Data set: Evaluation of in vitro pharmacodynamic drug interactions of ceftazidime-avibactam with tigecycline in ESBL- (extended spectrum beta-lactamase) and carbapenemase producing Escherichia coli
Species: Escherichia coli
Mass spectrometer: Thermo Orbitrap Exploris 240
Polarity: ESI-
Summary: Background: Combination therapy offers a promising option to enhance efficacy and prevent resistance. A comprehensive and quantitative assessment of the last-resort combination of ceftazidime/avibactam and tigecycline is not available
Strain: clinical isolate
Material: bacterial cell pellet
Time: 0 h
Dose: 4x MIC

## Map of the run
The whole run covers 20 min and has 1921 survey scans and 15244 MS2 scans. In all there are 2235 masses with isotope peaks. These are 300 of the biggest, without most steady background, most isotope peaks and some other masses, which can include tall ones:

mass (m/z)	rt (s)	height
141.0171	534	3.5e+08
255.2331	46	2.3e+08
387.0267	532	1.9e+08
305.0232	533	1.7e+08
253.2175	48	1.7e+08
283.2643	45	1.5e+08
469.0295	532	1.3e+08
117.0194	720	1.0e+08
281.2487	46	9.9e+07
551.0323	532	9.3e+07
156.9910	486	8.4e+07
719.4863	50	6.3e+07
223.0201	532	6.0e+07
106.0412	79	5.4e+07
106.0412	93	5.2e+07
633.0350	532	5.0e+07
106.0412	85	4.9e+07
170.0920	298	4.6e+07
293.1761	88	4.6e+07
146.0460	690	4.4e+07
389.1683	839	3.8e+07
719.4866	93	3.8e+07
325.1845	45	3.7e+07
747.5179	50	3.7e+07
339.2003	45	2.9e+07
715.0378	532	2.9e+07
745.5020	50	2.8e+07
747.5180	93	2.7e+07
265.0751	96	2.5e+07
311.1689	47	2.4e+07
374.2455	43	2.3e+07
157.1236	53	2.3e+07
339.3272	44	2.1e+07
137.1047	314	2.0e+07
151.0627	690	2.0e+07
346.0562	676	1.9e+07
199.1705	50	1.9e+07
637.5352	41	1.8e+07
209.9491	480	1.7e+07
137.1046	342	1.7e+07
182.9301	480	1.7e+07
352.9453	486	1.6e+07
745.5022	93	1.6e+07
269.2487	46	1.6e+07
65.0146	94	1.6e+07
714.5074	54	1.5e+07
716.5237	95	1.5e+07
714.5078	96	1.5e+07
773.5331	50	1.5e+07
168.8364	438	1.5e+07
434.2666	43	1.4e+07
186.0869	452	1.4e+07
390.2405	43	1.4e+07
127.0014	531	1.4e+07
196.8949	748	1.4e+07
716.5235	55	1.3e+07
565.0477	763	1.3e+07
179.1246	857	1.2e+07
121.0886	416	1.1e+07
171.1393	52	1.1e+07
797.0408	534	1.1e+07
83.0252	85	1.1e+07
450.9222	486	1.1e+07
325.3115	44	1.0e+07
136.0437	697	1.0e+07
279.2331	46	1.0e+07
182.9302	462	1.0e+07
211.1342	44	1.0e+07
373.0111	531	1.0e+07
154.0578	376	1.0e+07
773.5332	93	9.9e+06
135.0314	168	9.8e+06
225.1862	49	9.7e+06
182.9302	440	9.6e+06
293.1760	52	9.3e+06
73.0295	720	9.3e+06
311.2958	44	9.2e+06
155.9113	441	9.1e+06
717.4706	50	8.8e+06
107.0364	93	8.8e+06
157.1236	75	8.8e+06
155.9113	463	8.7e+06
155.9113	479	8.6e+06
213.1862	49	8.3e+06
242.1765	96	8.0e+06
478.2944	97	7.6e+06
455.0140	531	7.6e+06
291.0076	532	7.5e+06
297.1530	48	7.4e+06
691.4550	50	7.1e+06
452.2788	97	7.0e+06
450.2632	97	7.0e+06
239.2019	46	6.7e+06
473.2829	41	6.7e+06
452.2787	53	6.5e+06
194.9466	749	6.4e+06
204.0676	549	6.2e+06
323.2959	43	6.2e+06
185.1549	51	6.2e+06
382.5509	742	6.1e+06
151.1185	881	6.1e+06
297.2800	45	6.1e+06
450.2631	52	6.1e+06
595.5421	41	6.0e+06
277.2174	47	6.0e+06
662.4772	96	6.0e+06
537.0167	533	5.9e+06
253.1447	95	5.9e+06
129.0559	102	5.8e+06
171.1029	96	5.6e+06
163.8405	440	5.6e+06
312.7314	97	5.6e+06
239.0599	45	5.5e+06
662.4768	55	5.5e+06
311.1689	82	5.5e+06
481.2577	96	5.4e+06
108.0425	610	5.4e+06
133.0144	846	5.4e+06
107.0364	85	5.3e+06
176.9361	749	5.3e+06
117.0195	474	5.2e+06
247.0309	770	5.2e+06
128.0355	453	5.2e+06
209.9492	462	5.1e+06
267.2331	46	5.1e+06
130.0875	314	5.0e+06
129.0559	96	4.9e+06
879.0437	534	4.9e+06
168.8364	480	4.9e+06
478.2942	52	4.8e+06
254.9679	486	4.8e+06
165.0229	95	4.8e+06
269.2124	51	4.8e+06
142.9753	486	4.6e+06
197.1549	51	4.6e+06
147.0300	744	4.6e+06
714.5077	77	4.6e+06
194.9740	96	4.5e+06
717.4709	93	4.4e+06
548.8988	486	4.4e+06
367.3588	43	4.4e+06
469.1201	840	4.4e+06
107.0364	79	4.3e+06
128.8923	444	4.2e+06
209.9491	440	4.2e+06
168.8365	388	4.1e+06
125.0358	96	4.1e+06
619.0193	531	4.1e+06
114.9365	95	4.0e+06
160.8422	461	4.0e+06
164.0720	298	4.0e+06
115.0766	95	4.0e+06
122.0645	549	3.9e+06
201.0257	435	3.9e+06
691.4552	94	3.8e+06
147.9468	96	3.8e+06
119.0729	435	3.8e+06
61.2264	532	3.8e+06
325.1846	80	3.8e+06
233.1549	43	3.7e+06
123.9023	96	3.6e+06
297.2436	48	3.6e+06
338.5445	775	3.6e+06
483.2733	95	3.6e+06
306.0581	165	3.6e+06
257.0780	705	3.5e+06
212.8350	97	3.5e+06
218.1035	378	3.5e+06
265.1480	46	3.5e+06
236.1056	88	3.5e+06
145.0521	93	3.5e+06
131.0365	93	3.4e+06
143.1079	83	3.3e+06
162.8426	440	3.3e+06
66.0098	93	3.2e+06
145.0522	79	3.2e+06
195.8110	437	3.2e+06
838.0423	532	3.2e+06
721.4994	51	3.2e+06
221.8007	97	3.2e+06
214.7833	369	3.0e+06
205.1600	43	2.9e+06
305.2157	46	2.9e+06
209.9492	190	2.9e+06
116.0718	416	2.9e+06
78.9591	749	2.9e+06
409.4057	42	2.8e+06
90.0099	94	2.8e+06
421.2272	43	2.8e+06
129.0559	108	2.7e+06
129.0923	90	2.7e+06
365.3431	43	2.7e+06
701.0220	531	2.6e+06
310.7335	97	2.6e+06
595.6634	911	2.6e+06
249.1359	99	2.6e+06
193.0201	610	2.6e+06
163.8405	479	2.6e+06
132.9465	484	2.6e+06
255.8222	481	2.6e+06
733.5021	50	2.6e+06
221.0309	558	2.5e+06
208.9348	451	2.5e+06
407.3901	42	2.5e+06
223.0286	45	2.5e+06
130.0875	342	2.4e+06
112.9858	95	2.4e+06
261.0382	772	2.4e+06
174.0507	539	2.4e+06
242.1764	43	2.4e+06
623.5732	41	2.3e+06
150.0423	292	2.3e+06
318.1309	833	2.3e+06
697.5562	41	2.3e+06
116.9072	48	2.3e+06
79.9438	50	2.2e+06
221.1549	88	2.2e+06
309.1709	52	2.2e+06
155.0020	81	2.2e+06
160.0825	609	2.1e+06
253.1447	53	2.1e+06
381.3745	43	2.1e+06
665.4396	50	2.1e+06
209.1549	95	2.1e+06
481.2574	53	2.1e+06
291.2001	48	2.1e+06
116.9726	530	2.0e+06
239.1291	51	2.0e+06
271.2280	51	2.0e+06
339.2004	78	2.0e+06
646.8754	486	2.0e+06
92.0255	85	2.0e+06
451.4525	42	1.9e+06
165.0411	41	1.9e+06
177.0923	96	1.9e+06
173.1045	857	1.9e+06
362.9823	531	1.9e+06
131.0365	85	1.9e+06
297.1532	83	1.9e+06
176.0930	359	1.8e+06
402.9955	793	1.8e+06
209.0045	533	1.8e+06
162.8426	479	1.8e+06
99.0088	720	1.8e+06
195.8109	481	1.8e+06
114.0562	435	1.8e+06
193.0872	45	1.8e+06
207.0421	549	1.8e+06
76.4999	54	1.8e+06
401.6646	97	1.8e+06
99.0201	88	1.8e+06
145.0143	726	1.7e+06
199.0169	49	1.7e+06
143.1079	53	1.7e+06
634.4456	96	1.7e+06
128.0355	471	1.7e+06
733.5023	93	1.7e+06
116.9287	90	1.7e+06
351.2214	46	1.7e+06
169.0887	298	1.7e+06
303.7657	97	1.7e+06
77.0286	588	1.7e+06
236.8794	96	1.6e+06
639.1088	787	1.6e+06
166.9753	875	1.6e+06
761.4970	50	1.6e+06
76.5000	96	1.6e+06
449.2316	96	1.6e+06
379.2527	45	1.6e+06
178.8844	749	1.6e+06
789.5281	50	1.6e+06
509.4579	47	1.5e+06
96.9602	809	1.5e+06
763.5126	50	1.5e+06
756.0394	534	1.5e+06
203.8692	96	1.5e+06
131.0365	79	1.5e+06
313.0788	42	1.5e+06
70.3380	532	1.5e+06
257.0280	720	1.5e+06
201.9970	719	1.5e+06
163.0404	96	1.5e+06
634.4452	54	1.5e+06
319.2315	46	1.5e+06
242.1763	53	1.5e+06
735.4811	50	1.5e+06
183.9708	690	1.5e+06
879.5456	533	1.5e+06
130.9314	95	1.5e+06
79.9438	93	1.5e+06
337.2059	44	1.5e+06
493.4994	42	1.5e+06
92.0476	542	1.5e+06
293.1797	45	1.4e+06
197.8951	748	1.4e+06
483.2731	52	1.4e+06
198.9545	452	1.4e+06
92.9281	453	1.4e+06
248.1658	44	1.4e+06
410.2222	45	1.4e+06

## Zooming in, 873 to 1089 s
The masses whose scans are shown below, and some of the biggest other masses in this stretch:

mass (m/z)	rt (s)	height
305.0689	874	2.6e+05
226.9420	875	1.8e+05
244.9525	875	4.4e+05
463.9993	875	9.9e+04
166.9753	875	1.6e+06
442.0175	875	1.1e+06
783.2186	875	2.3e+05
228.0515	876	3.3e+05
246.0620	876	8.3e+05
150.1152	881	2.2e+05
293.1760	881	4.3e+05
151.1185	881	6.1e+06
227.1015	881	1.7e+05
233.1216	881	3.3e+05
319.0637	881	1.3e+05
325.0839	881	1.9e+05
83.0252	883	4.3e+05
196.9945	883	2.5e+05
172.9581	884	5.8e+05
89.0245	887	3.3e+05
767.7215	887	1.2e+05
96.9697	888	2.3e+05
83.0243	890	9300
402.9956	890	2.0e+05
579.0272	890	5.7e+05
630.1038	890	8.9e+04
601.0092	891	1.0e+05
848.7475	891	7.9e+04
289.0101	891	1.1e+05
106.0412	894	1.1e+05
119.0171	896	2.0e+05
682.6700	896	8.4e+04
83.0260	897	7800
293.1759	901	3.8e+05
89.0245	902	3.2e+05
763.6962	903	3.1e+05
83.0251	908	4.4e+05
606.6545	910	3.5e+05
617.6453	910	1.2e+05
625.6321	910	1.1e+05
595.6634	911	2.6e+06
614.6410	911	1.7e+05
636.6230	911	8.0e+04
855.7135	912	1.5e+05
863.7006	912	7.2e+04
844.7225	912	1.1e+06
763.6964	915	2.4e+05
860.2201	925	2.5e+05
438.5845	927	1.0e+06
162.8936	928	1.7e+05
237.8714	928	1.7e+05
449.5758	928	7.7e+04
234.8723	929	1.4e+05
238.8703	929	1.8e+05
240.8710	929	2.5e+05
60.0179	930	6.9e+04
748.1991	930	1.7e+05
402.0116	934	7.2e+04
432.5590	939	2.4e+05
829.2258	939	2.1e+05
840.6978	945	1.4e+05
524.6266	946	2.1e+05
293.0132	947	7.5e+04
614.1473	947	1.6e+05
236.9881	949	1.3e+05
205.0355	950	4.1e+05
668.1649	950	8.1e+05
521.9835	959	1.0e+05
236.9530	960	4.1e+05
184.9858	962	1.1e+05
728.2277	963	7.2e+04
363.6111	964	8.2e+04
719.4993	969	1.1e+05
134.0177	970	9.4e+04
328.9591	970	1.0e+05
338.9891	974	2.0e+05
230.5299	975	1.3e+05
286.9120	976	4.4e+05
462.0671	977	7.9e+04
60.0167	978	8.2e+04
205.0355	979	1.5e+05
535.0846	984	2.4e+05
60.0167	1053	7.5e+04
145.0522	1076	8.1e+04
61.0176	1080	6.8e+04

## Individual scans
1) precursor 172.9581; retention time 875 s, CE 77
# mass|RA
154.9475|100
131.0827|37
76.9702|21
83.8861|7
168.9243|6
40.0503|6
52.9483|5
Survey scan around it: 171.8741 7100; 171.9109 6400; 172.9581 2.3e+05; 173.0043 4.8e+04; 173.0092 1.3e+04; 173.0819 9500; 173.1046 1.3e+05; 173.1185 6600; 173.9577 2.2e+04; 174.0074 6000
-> Losses from the precursor: H2O to 154.9475. Composition C2H5O5S2-; not identified further. A better scan would help confirm this. (p = 0.92)

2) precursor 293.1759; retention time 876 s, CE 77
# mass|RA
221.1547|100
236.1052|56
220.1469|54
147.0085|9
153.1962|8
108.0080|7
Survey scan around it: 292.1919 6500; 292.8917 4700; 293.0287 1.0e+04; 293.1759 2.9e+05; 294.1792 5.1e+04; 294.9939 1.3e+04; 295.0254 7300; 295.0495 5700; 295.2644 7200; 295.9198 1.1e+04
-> Level 4: C17H25O4-.

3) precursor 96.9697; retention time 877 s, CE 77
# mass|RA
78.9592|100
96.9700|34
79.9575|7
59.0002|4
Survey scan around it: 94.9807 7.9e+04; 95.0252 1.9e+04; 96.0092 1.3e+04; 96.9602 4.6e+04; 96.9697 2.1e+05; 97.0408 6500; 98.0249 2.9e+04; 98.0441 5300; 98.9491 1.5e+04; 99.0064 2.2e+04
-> Composition H2O4P-; not identified further. May be an in-source fragment. (p = 0.98)

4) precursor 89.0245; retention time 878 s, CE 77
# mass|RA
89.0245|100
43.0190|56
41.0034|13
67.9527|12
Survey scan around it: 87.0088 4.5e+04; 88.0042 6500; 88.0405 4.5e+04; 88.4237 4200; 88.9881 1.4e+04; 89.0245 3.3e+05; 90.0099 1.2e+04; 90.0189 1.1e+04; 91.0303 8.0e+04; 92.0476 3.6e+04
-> Composition C3H5O3-; not identified further. (p = 1.00)

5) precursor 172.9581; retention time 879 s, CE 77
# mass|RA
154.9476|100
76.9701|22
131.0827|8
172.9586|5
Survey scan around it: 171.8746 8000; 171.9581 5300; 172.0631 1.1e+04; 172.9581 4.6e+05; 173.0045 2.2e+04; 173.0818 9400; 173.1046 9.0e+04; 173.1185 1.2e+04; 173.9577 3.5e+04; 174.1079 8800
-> Losses from the precursor: H2O to 154.9476. Composition C2H5O5S2-; not identified further. A better scan would help confirm this. (p = 0.92)

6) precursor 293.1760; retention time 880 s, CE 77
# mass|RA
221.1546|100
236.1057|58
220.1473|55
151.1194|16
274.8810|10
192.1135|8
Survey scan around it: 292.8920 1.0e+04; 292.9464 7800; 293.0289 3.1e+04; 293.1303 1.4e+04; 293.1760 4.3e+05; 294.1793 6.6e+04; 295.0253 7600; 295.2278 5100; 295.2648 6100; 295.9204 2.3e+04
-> Formula only (level 4): ion C17H25O4-; adduct uncertain.

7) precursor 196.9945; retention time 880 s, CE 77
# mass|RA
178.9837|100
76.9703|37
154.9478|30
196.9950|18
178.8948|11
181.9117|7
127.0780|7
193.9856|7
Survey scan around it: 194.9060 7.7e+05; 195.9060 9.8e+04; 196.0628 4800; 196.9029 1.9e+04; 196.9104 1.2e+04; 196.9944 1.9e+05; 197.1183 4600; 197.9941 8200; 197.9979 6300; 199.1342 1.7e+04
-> Likely inorganic or metal-containing ion. (p = 0.80)

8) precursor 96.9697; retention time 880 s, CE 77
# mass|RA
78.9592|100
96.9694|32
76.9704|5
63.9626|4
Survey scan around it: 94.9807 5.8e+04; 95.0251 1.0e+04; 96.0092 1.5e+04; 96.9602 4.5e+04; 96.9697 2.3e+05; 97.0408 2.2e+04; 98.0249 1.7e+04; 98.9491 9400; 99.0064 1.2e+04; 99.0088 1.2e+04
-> Losses from the precursor: H2O to 78.9592. Tentative composition CH2ClO3-. A better scan would help confirm this. (p = 0.90).
Candidates for CH3ClO3 [M-H]-, with the chance of each: chloromethanetriol, OC(O)(O)Cl 0.22; not listed 0.78

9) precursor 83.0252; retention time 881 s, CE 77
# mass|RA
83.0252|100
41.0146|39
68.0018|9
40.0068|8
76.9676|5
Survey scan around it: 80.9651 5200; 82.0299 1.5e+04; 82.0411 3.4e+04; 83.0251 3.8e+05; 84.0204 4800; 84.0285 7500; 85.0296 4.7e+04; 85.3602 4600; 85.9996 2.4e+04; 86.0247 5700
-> Likely formula C3H4N2O ([M-H]-, ion C3H3N2O-). (p = 0.99).
Candidates for C3H4N2O [M-H]-, with the chance of each: N-cyanoacetamide, CC(=O)NC#N 0.43; not listed 0.57

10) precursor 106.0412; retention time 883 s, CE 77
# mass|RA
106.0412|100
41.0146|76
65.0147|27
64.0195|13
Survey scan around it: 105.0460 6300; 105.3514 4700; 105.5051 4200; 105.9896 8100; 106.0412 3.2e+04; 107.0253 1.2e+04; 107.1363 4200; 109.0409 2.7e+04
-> Fragments: 65.0147 C3HN2-, 64.0195 C4H2N-. Likely formula C5H5N3 ([M-H]-, ion C5H4N3-). (p = 0.90).
Candidates for C5H5N3 [M-H]-, with the chance of each: 5-ethynyl-1H-imidazol-2-amine, C#Cc1cnc(N)[nH]1 0.10; CC(CC#N)=NC#N (in silico) 0.04; not listed 0.86

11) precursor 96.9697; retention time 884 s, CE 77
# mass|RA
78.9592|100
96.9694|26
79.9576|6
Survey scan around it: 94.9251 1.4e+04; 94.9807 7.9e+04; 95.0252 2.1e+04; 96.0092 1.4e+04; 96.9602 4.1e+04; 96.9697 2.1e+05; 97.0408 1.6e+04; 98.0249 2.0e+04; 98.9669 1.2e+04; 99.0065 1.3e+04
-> Composition H2O4P-; not identified further. May be an in-source fragment. (p = 0.98)

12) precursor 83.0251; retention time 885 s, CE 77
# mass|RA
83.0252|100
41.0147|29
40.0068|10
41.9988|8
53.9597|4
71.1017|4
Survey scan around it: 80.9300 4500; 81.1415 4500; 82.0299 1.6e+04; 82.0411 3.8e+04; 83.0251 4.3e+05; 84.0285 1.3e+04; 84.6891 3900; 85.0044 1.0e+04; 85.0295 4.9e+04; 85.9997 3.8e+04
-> Likely formula C3H4N2O ([M-H]-, ion C3H3N2O-). (p = 0.97).
Candidates for C3H4N2O [M-H]-, with the chance of each: N-cyanoacetamide, CC(=O)NC#N 0.32; not listed 0.68

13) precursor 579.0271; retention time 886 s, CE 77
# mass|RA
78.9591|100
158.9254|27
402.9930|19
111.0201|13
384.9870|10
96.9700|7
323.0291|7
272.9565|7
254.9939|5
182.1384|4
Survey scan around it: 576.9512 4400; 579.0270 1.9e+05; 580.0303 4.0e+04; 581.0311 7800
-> Level 2: Uridine 5'-diphosphoglucuronic acid | C15H22N2O18P2 | [M-H]- | O=C(O)C1OC(OP(=O)(O)OP(=O)(O)OCC2OC(n3ccc(O)nc3=O)C(O)C2O)C(O)C(O)C1O A positional isomer or stereoisomer could give the same spectrum.

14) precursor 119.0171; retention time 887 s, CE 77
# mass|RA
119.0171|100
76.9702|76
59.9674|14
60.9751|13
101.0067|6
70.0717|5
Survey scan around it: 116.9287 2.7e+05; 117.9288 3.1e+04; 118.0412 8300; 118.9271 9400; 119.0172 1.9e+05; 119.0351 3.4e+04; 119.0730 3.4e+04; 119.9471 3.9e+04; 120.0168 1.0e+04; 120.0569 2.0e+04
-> Tentative composition C4H7O2S-. (p = 0.51)

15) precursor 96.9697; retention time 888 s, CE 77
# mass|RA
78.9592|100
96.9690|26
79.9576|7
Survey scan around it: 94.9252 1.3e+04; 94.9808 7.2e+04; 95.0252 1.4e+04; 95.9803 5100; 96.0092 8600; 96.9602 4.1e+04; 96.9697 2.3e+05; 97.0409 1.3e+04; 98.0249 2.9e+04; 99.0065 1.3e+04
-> Composition H2O4P-; not identified further. May be an in-source fragment. (p = 0.98)

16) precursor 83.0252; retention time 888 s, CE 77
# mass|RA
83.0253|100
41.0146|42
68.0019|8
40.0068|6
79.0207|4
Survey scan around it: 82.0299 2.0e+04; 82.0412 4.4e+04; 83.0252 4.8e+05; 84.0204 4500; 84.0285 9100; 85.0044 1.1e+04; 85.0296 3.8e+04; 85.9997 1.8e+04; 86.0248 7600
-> Likely formula C3H4N2O ([M-H]-, ion C3H3N2O-). (p = 0.99).
Candidates for C3H4N2O [M-H]-, with the chance of each: N-cyanoacetamide, CC(=O)NC#N 0.43; not listed 0.57

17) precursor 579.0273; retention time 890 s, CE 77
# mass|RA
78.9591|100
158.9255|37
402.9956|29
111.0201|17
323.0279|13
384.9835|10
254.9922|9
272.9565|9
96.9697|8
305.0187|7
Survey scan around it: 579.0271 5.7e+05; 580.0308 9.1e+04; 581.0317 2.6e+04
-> Losses: C6H8O6 (an anhydro-hexuronic acid) to 402.9956. Marker ions: 78.9591 metaphosphate. [M-H]-, C15H22N2O18P2, c1(=O)nc(O)ccn1C1OC(COP(=O)(O)OP(=O)(O)OC2OC(C(=O)O)C(O)C(O)C2O)C(O)C1O, Uridine 5'-diphosphoglucuronic acid [level 2] A positional isomer or stereoisomer could give the same spectrum.

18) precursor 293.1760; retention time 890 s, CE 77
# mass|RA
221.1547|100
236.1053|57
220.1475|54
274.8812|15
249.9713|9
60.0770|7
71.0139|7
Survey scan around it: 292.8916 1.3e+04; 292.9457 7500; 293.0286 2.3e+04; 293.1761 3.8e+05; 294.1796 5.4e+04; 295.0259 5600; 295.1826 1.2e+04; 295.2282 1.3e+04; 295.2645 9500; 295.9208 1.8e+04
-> Level 4: C17H25O4-.

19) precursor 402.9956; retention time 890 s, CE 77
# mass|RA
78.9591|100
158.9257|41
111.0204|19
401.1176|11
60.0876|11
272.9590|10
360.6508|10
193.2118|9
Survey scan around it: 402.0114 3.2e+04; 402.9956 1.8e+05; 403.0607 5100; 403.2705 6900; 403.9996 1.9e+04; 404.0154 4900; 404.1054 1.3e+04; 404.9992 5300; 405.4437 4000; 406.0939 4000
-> Appears at about the same time as scan 17, which has this ion among its fragments, so it may be a piece formed before the scan. Going by this scan only: Assigned product ions: 111.0204 C4H3N2O2-, 78.9591 O3P-. Uridine 5'-diphosphate, O=c1ccn(C2OC(COP(=O)(O)OP(=O)(O)O)C(O)C2O)c(=O)[nH]1 or a close isomer (C9H14N2O12P2, [M-H]-). (p = 0.96). Likely class: Pyrimidine nucleotides.
Candidates for C9H14N2O12P2 [M-H]-, with the chance of each: Uridine 5'-diphosphate, O=c1ccn(C2OC(COP(=O)(O)OP(=O)(O)O)C(O)C2O)c(=O)[nH]1 0.44; not listed 0.56

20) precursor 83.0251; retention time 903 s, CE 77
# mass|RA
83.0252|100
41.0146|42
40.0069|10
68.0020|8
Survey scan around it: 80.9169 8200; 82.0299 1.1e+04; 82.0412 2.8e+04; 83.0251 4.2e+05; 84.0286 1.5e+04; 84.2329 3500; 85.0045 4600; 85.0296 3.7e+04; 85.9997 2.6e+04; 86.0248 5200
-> Likely formula C3H4N2O ([M-H]-, ion C3H3N2O-). (p = 0.99).
Candidates for C3H4N2O [M-H]-, with the chance of each: N-cyanoacetamide, CC(=O)NC#N 0.43; not listed 0.57

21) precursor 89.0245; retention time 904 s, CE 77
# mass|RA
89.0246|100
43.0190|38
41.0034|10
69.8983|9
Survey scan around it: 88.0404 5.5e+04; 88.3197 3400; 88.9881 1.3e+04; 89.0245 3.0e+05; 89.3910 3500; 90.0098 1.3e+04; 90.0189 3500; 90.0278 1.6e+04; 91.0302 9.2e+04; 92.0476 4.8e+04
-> Composition C3H5O3-; not identified further. (p = 1.00)

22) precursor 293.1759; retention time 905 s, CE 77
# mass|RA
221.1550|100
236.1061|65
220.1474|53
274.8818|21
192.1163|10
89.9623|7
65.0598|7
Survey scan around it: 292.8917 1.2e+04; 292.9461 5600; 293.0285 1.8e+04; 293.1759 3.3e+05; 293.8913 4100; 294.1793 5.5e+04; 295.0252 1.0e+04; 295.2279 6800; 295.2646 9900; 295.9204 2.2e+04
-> Formula only (level 4): ion C17H25O4-; adduct uncertain.

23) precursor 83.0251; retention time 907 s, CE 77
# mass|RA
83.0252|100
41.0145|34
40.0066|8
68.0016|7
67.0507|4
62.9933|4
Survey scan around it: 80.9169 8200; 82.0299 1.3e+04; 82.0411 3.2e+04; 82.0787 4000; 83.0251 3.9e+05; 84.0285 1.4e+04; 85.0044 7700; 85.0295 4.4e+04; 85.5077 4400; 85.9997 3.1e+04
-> Likely formula C3H4N2O ([M-H]-, ion C3H3N2O-). (p = 0.98).
Candidates for C3H4N2O [M-H]-, with the chance of each: N-cyanoacetamide, CC(=O)NC#N 0.43; not listed 0.57

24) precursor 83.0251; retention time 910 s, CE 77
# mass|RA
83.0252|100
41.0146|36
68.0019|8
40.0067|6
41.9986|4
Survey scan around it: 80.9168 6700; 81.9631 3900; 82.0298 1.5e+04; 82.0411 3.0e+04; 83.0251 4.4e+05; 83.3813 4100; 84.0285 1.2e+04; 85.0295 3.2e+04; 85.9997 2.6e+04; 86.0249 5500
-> Likely formula C3H4N2O ([M-H]-, ion C3H3N2O-). (p = 0.99).
Candidates for C3H4N2O [M-H]-, with the chance of each: N-cyanoacetamide, CC(=O)NC#N 0.43; not listed 0.57

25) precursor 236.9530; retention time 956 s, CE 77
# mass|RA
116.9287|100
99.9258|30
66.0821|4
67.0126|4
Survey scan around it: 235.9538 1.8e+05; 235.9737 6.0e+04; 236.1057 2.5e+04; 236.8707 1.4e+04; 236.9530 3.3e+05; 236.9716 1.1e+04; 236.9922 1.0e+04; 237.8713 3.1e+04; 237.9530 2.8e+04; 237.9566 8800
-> Likely inorganic or metal-containing ion. A better scan would help confirm this. (p = 0.78)

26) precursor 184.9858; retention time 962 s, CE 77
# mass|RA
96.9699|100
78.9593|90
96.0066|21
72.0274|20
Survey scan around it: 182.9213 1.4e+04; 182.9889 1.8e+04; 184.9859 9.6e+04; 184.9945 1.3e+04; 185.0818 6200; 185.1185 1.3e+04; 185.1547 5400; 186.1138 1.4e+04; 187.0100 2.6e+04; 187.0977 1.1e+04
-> Assigned ions: 96.9699 H2O4P-, 78.9593 O3P-. Likely formula C3H7O7P ([M-H]-, ion C3H6O7P-). (p = 0.94).
Candidates for C3H7O7P [M-H]-, with the chance of each: 3-phosphoglyceric acid, O=C(O)C(O)COP(=O)(O)O 0.08; 2-phosphoglyceric acid, O=C(O)C(CO)OP(=O)(O)O 0.07; not listed 0.85

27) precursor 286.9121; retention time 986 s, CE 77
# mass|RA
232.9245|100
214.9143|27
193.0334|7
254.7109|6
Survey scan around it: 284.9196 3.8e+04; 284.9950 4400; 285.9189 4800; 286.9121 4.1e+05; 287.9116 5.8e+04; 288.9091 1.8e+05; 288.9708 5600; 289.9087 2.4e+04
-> Likely inorganic or metal-containing ion. (p = 0.65)

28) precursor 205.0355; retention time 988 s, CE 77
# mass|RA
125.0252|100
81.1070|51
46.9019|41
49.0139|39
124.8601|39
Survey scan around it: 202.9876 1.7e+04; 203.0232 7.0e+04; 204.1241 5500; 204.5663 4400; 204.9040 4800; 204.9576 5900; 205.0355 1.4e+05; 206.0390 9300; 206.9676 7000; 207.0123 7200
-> Likely formula C7H10O7 ([M-H]-, ion C7H9O7-). Some main peaks are unassigned, so the spectrum may be mixed.

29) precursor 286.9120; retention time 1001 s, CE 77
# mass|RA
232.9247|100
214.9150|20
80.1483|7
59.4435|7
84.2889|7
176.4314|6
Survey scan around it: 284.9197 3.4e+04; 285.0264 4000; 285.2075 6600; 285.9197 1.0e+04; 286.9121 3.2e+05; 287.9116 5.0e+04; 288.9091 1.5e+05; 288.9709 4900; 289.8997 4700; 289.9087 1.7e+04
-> Likely inorganic or metal-containing ion. A better scan would help confirm this. (p = 0.78)

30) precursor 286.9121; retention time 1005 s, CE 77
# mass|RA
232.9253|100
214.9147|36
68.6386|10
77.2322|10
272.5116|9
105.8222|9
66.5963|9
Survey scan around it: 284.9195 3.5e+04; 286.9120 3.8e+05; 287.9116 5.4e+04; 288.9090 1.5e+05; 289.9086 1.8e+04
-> Likely inorganic or metal-containing ion. A better scan would help confirm this. (p = 0.78)

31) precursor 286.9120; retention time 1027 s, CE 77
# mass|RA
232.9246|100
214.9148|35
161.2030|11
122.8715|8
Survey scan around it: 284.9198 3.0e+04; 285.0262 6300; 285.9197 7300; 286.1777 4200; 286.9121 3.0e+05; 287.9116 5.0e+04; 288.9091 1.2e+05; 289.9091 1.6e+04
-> Likely inorganic or metal-containing ion. (p = 0.65)

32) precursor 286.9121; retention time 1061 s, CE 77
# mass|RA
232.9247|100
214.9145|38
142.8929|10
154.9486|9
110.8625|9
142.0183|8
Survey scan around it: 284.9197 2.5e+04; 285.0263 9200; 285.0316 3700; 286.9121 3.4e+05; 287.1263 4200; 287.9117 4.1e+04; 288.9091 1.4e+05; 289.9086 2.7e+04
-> Likely inorganic or metal-containing ion. A better scan would help confirm this. (p = 0.78)

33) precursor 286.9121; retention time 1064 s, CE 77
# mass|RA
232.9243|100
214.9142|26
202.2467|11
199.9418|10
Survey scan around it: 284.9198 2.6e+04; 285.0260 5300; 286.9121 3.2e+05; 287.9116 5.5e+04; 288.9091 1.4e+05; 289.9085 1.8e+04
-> Likely inorganic or metal-containing ion. A better scan would help confirm this. (p = 0.78)

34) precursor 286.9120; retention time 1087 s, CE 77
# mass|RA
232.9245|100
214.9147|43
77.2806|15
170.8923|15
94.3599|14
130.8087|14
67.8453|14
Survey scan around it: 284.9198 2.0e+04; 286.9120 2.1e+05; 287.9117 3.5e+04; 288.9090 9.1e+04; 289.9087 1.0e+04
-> Likely inorganic or metal-containing ion. A better scan would help confirm this. (p = 0.78)

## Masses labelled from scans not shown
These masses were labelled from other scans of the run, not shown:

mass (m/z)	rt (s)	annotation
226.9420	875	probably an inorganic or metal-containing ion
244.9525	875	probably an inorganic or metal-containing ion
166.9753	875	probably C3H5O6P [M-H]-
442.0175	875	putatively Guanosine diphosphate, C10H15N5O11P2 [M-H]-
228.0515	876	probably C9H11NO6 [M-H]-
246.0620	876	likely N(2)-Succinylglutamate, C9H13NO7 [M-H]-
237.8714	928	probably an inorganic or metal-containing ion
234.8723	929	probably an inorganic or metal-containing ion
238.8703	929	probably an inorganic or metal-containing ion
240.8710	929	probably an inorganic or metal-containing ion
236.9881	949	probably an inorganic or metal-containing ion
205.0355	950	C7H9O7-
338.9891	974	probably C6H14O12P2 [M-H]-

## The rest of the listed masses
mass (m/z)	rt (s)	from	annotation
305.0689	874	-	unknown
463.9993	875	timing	probably [M+Na-2H]- of the molecule that gives 442.0175 (putatively Guanosine diphosphate)
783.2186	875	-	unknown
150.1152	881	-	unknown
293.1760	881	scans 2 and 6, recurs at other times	C17H25O4- (perhaps background, or a peak's tail)
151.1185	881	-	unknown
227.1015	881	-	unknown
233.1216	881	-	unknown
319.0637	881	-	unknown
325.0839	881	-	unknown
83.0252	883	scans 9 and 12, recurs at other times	probably C3H4N2O [M-H]- (perhaps background, or a peak's tail)
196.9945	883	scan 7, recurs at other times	probably an inorganic or metal-containing ion (perhaps background, or a peak's tail)
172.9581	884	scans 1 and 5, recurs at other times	probably C2H5O5S2- (perhaps background, or a peak's tail)
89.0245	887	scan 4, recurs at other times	C3H5O3- (perhaps background, or a peak's tail)
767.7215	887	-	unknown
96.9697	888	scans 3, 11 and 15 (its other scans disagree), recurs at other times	probably H2O4P- (perhaps background, or a peak's tail)
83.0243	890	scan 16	probably C3H4N2O [M-H]-
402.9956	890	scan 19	Uridine 5'-diphosphate or an isomer, C9H14N2O12P2 [M-H]-
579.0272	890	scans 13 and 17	putatively Uridine 5'-diphosphoglucuronic acid or an isomer, C15H22N2O18P2 [M-H]-
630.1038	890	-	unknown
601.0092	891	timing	probably [M+Na-2H]- of the molecule that gives 579.0272 (putatively Uridine 5'-diphosphoglucuronic acid or an isomer)
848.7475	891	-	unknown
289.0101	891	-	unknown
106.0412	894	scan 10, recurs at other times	probably C5H5N3 [M-H]- (perhaps background, or a peak's tail)
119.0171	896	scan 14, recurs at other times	tentatively C4H7O2S- (perhaps background, or a peak's tail)
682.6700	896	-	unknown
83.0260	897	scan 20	probably C3H4N2O [M-H]-
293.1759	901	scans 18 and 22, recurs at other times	C17H25O4- (perhaps background, or a peak's tail)
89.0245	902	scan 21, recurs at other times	C3H5O3- (perhaps background, or a peak's tail)
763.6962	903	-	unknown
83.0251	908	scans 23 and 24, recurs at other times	probably C3H4N2O [M-H]- (perhaps background, or a peak's tail)
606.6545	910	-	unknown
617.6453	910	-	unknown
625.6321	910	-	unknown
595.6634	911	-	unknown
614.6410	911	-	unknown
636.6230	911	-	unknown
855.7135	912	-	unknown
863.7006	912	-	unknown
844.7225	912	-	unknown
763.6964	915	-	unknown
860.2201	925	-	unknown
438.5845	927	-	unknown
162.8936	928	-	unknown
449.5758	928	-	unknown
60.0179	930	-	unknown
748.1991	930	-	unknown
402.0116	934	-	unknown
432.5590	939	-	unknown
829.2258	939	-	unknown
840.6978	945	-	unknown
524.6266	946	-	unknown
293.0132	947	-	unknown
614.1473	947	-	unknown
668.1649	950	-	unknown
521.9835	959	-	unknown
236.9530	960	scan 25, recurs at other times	probably an inorganic or metal-containing ion (perhaps background, or a peak's tail)
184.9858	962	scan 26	probably C3H7O7P [M-H]-
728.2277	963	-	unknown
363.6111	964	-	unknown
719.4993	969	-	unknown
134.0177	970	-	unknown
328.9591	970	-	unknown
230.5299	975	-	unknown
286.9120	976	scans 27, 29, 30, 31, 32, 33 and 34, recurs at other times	probably an inorganic or metal-containing ion (perhaps background, or a peak's tail)
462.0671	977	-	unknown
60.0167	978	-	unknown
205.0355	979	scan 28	probably C7H10O7 [M-H]- (the spectrum may be mixed)
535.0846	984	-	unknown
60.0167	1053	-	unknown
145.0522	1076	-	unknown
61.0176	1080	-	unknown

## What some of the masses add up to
- At 875 s, 2 masses probably come from one molecule, putatively Guanosine diphosphate (C10H15N5O11P2): 442.0175 [M-H]- and 463.9993 [M+Na-2H]-.
- At 890 s, 2 masses probably come from one molecule, putatively Uridine 5'-diphosphoglucuronic acid or an isomer (C15H22N2O18P2): 579.0272 [M-H]- and 601.0092 [M+Na-2H]-.